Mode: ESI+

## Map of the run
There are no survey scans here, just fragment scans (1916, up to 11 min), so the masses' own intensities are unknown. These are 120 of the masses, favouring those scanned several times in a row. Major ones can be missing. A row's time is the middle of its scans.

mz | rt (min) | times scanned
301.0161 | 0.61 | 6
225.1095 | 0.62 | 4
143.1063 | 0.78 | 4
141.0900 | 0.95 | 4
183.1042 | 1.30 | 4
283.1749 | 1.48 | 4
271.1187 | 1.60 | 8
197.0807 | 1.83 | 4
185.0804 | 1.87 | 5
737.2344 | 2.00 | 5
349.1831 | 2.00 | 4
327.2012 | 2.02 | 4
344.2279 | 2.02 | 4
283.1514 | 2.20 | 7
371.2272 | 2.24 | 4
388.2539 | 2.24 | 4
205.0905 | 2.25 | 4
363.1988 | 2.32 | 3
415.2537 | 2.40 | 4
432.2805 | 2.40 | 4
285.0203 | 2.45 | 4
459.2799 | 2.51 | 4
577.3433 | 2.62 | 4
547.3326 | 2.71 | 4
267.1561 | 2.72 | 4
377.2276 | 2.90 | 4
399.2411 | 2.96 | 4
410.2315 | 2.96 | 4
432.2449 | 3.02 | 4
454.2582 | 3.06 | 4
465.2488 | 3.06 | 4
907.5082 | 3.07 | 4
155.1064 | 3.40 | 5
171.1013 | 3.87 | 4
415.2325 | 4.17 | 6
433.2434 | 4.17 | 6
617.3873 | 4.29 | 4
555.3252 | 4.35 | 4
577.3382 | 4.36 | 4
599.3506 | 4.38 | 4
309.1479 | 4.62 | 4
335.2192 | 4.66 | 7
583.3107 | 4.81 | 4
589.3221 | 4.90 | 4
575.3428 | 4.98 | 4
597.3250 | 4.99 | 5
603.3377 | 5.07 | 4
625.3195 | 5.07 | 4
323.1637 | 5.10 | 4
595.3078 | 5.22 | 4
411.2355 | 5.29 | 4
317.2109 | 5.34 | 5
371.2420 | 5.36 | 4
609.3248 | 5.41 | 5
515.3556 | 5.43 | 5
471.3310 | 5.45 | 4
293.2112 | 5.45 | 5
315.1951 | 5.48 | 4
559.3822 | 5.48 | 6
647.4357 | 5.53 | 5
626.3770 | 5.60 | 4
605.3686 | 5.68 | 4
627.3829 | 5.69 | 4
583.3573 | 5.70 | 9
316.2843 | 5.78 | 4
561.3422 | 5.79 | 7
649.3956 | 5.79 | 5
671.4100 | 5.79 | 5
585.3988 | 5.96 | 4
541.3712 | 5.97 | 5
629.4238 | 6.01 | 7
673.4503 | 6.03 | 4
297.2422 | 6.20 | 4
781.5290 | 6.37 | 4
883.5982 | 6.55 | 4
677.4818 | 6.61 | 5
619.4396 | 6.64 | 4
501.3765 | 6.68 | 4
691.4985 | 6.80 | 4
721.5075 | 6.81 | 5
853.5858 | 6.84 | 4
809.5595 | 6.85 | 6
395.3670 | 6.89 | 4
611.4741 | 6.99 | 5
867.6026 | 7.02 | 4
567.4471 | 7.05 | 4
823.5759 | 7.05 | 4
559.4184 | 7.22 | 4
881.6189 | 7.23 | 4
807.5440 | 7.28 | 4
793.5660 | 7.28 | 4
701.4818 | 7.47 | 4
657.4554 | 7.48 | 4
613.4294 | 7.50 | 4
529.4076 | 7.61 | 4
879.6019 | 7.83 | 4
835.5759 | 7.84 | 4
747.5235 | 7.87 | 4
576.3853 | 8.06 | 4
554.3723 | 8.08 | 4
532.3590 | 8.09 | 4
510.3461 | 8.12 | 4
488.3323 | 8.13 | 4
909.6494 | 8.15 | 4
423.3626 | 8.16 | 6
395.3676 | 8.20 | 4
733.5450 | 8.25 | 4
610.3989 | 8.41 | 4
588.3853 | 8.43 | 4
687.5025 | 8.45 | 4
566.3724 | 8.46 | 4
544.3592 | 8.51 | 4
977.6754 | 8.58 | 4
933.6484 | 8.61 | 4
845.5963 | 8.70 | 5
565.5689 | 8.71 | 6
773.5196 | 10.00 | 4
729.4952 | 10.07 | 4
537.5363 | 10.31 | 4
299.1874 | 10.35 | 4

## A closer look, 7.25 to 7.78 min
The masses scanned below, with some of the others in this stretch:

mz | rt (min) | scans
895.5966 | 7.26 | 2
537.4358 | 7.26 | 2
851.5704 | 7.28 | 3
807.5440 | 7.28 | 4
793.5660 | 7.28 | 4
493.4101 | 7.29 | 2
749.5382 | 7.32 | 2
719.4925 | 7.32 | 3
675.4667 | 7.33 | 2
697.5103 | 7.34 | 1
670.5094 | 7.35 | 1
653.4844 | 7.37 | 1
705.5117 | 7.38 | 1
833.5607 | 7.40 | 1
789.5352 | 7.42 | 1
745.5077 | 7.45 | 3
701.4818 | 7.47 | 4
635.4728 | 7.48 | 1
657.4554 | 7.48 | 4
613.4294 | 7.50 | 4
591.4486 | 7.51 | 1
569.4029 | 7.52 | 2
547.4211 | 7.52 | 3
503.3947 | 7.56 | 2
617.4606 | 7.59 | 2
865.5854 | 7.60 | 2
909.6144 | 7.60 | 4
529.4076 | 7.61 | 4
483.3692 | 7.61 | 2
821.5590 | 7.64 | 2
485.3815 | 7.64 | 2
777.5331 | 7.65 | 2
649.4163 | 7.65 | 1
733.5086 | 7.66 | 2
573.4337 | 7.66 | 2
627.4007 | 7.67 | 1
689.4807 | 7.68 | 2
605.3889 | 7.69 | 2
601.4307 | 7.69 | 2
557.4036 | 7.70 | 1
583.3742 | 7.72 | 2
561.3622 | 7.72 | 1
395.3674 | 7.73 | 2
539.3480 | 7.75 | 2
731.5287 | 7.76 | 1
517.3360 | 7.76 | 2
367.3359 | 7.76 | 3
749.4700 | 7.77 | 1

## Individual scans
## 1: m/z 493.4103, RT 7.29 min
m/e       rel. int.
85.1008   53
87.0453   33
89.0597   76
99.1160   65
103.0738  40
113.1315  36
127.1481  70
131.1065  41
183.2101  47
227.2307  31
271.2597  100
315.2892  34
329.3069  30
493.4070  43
Best ion formula, uncertain: C27H57O7+. A better scan would help confirm this.

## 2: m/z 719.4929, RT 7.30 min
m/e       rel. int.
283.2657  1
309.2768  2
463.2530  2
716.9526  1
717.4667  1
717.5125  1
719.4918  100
Best ion formula, uncertain: C36H72NaO12+. A better scan would help confirm this.

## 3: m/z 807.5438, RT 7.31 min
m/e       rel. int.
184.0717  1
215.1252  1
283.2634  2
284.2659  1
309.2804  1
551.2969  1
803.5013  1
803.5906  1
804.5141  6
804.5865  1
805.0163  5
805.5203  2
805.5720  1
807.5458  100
Best ion formula, uncertain: C40H80NaO14+. Another ion of the same compound would help confirm this.

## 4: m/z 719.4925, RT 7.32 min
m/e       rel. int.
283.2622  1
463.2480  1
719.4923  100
Best ion formula, uncertain: C36H72NaO12+. A better scan would help confirm this.

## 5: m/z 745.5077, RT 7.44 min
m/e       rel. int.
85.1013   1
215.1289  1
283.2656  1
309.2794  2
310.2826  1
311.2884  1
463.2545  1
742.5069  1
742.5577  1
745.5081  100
Best ion formula, uncertain: C38H74NaO12+. A better scan would help confirm this.

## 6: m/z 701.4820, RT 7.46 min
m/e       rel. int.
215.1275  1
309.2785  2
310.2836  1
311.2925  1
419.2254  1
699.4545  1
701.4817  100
[M+Na]+ of C36H70O11; a weak lead is CCCCCCCCC=CCCCCCCCC(=O)OCCOCCOCCOCCOCCOCCOCCOCCOCCO or something close to it.
Annotated peaks: 215.1275 C11H19O4+; 309.2785 C20H37O2+; 311.2925 C20H39O2+; 701.4817 C36H70NaO11+ precursor

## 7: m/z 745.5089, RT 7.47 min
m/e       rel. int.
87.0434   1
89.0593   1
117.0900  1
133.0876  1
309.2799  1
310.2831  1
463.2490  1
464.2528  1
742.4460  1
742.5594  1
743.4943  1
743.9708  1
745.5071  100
Composition C38H74NaO12+; not identified further. A better scan would help confirm this.

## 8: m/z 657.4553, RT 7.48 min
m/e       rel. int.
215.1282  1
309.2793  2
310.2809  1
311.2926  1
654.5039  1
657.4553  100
[M+Na]+ of C34H66O10; a weak lead is CCCCCCCCC=CCCCCCCCC(=O)OCCOCCOCCOCCOCCOCCOCCOCCO or something close to it.
Annotated peaks: 215.1282 C11H19O4+; 309.2793 C20H37O2+; 311.2926 C20H39O2+; 657.4553 C34H66NaO10+ precursor

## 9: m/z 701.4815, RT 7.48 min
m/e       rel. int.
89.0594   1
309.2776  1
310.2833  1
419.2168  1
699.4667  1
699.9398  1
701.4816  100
[M+Na]+ of C36H70O11; a weak lead is CCCCCCCCC=CCCCCCCCC(=O)OCCOCCOCCOCCOCCOCCOCCOCCOCCO or something close to it.

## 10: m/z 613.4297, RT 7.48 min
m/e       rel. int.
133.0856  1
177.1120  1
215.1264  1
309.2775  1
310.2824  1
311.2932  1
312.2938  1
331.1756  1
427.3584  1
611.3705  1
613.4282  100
Ion C32H62NaO9+, likely [M+Na]+ of C32H62O9; structure open.
Chance of each structure for C32H62O9 [M+Na]+: CCCCCCCCC=CCCCCCCCC(=O)OCCOCCOCCOCCOCCOCCOCCO (in silico), p=0.15; CCCCCCCCC=CCCCCCCCCOCCOCC(OCCO)C1OCC(OCCO)C1OCCO, p=0.12; other, p=0.73
Annotated peaks: 215.1264 C11H19O4+; 309.2775 C20H37O2+; 311.2932 C20H39O2+; 331.1756 C16H27O7+; 613.4282 C32H62NaO9+ precursor

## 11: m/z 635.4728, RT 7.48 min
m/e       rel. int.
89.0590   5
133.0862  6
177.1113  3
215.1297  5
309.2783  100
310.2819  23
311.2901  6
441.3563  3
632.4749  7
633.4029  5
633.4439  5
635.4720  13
Elutes with scan 8, and together they fit one molecule, C34H66O10, as [M+Na]+ there and [M+H]+ here. [M+H]+ of C34H66O10; a weak lead is CCCCCCCCC=CCCCCCCCC(=O)OCCOCCOCCOCCOCCOCCOCCOCCO or something close to it.
Annotated peaks: 309.2783 C20H37O2+; 635.4720 C34H67O10+ precursor

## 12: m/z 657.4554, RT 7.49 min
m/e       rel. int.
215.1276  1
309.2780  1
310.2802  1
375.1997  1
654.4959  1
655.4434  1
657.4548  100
[M+Na]+ of C34H66O10; a weak lead is CCCCCCCCC=CCCCCCCCC(=O)OCCOCCOCCOCCOCCOCCOCCOCCO or something close to it.
Annotated peaks: 215.1276 C11H19O4+; 309.2780 C20H37O2+; 657.4548 C34H66NaO10+ precursor

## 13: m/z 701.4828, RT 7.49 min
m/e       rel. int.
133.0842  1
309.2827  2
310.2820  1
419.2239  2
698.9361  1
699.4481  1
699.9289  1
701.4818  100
Best ion formula, uncertain: C36H70NaO11+. A better scan would help confirm this.

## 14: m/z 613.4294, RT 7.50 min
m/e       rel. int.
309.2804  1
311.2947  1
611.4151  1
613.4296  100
Best ion formula, uncertain: C32H62NaO9+. A better scan would help confirm this.

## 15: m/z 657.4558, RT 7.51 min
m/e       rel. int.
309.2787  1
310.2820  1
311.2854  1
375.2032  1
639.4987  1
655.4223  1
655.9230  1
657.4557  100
Best ion formula, uncertain: C34H66NaO10+. A better scan would help confirm this.

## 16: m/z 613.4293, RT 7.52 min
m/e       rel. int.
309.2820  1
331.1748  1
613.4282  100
Ion C32H62NaO9+, likely [M+Na]+ of C32H62O9; structure open. Likely class: Fatty Acyls. Another ion of the same compound would help confirm this.
Annotated peaks: 331.1748 C16H27O7+; 613.4282 C32H62NaO9+ precursor

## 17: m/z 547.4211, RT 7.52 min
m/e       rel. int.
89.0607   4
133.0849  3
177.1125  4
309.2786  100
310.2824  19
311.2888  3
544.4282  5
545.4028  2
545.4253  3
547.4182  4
[M+H]+ of C30H58O8; a weak lead is CCCCCCCCC=CCCCCCCCC(=O)OCCOCCOCCOCCOCCOCCO or something close to it. Likely class: Fatty Acyls.
Annotated peaks: 309.2786 C20H37O2+; 547.4182 C30H59O8+ precursor

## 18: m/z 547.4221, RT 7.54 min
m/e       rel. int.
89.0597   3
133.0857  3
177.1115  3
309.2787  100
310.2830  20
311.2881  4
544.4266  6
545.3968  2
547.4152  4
[M+H]+ of C30H58O8; a weak lead is CCCCCCCCC=CCCCCCCCC(=O)OCCOCCOCCOCCOCCOCCO or something close to it. Likely class: Fatty Acyls.
Annotated peaks: 309.2787 C20H37O2+; 547.4152 C30H59O8+ precursor

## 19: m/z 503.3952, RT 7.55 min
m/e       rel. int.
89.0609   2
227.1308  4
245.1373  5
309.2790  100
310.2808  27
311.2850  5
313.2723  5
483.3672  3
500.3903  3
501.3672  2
Ion C28H55O7+, likely [M+H]+ of C28H54O7; structure open. Another ion of the same compound would help confirm this.
Annotated peaks: 245.1373 C12H21O5+; 309.2790 C20H37O2+; 313.2723 C19H37O3+

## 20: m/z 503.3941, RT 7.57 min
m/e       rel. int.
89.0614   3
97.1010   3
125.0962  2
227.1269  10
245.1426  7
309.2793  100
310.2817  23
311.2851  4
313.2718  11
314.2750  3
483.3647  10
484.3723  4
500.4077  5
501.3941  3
Ion C28H55O7+, likely [M+H]+ of C28H54O7; structure open. Likely class: Fatty Acyls.
Annotated peaks: 227.1269 C12H19O4+; 309.2793 C20H37O2+; 313.2718 C19H37O3+

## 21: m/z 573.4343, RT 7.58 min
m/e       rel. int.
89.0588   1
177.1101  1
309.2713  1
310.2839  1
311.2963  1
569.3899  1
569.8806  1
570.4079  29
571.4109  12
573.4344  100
Best ion formula, uncertain: C32H61O8+. A better scan would help confirm this.

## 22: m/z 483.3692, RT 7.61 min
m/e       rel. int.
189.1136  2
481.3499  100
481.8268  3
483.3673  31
Best ion formula, uncertain: C28H51O6+. A better scan would help confirm this.

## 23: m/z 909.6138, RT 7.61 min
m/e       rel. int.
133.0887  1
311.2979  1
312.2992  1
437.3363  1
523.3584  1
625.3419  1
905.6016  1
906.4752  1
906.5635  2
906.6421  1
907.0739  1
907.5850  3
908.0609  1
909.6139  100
No confident formula. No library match.

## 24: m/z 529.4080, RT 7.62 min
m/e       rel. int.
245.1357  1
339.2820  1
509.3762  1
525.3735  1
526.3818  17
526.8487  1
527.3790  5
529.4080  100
Best ion formula, uncertain: C28H58NaO7+. Another ion of the same compound would help confirm this.

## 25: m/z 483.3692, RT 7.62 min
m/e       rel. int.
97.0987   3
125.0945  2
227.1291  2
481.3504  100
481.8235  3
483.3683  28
Best ion formula, uncertain: C28H51O6+. A better scan would help confirm this.

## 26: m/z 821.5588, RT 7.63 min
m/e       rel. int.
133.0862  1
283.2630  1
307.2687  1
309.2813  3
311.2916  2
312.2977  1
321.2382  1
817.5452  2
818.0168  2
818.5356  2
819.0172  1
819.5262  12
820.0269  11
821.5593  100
Small ions: 133.0862 C6H13O3+. No confident formula. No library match.

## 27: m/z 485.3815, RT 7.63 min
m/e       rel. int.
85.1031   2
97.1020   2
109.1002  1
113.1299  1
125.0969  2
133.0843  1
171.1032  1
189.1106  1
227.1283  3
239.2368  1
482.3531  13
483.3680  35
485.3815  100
Best ion formula, uncertain: C26H54NaO6+. A better scan would help confirm this.

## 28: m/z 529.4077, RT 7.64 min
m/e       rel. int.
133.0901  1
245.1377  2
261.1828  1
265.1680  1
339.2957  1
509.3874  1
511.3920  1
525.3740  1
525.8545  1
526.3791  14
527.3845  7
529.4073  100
Best ion formula, uncertain: C28H58NaO7+. Another ion of the same compound would help confirm this.

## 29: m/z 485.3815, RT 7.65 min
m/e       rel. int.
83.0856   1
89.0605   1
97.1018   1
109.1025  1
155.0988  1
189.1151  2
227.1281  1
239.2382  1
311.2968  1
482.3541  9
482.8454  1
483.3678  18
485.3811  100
Best ion formula, uncertain: C26H54NaO6+. A better scan would help confirm this.

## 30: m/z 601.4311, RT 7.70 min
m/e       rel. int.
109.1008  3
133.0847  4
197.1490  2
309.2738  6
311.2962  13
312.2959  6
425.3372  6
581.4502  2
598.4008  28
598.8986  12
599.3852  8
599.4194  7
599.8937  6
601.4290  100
Small ions: 109.1008 C8H13+. No confident formula. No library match.

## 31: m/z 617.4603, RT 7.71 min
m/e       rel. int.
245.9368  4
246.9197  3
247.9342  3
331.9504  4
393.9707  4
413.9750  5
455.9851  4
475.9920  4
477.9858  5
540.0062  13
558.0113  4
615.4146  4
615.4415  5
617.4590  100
Best ion formula, uncertain: C32H66NaO9+. Another ion of the same compound would help confirm this.

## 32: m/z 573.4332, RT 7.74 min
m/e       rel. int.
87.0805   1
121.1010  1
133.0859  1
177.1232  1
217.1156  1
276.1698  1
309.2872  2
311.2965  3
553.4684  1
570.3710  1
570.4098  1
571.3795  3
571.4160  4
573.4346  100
Composition C30H62NaO8+; not identified further. Another ion of the same compound would help confirm this.

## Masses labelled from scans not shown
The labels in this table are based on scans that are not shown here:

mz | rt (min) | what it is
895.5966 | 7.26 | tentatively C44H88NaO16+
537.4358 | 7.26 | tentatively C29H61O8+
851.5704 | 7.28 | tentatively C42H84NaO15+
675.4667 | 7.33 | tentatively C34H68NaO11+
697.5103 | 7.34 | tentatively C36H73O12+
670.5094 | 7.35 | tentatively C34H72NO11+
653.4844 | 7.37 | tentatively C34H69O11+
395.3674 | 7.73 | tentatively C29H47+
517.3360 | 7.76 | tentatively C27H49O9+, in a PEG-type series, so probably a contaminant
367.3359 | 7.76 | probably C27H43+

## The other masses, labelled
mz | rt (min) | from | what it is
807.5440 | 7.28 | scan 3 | tentatively C40H80NaO14+
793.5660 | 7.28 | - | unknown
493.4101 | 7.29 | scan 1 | tentatively C27H57O7+
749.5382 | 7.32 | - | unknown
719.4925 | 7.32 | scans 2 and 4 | tentatively C36H72NaO12+
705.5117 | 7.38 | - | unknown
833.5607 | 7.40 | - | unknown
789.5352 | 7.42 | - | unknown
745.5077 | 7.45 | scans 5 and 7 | tentatively C38H74NaO12+
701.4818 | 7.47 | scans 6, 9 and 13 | tentatively CCCCCCCCC=CCCCCCCCC(=O)OCCOCCOCCOCCOCCOCCOCCOCCOCCO or an isomer, C36H70O11 [M+Na]+, usually a lab contaminant
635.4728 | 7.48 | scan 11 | tentatively CCCCCCCCC=CCCCCCCCC(=O)OCCOCCOCCOCCOCCOCCOCCOCCO or an isomer, C34H66O10 [M+H]+, usually a lab contaminant
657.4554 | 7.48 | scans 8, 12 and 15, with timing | probably [M+Na]+ of the molecule that gives 635.4728 (C34H66O10), usually a lab contaminant
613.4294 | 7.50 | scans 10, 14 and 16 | probably C32H62O9 [M+Na]+
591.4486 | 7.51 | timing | probably [M+H]+ of the molecule that gives 613.4294 (C32H62O9)
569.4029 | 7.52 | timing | probably [M+Na]+ of the molecule that gives 547.4211 (tentatively CCCCCCCCC=CCCCCCCCC(=O)OCCOCCOCCOCCOCCOCCO or an isomer), usually a lab contaminant
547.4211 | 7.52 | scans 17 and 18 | tentatively CCCCCCCCC=CCCCCCCCC(=O)OCCOCCOCCOCCOCCOCCO or an isomer, C30H58O8 [M+H]+, usually a lab contaminant
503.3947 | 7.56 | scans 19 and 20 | probably C28H54O7 [M+H]+
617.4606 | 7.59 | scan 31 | tentatively C32H66NaO9+
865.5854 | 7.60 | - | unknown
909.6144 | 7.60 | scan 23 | unknown
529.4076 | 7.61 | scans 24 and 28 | tentatively C28H58NaO7+
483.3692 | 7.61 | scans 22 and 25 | tentatively C28H51O6+
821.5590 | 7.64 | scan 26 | unknown
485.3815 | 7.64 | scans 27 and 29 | tentatively C26H54NaO6+
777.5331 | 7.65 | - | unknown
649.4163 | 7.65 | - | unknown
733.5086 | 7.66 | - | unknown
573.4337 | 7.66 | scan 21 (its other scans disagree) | tentatively C32H61O8+
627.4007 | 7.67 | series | probably a PEG-type polymer or detergent, one of a series 44.026 Da apart in neutral mass
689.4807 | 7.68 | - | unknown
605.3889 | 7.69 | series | probably a PEG-type polymer or detergent, one of a series 44.026 Da apart in neutral mass
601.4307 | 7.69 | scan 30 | unknown
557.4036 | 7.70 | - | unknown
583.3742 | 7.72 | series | probably a PEG-type polymer or detergent, one of a series 44.026 Da apart in neutral mass
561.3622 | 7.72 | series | probably a PEG-type polymer or detergent, one of a series 44.026 Da apart in neutral mass
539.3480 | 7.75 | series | probably a PEG-type polymer or detergent, one of a series 44.026 Da apart in neutral mass
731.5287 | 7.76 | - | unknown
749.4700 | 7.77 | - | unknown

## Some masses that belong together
- At 7.48 min, 2 masses probably come from one molecule, tentatively CCCCCCCCC=CCCCCCCCC(=O)OCCOCCOCCOCCOCCOCCOCCOCCO or an isomer (C34H66O10), usually a lab contaminant: 635.4728 [M+H]+ and 657.4554 [M+Na]+.
- At 7.50 min, 2 masses probably come from one molecule, C32H62O9: 613.4294 [M+Na]+ and 591.4486 [M+H]+.
- At 7.52 min, 2 masses probably come from one molecule, tentatively CCCCCCCCC=CCCCCCCCC(=O)OCCOCCOCCOCCOCCOCCO or an isomer (C30H58O8), usually a lab contaminant: 547.4211 [M+H]+ and 569.4029 [M+Na]+.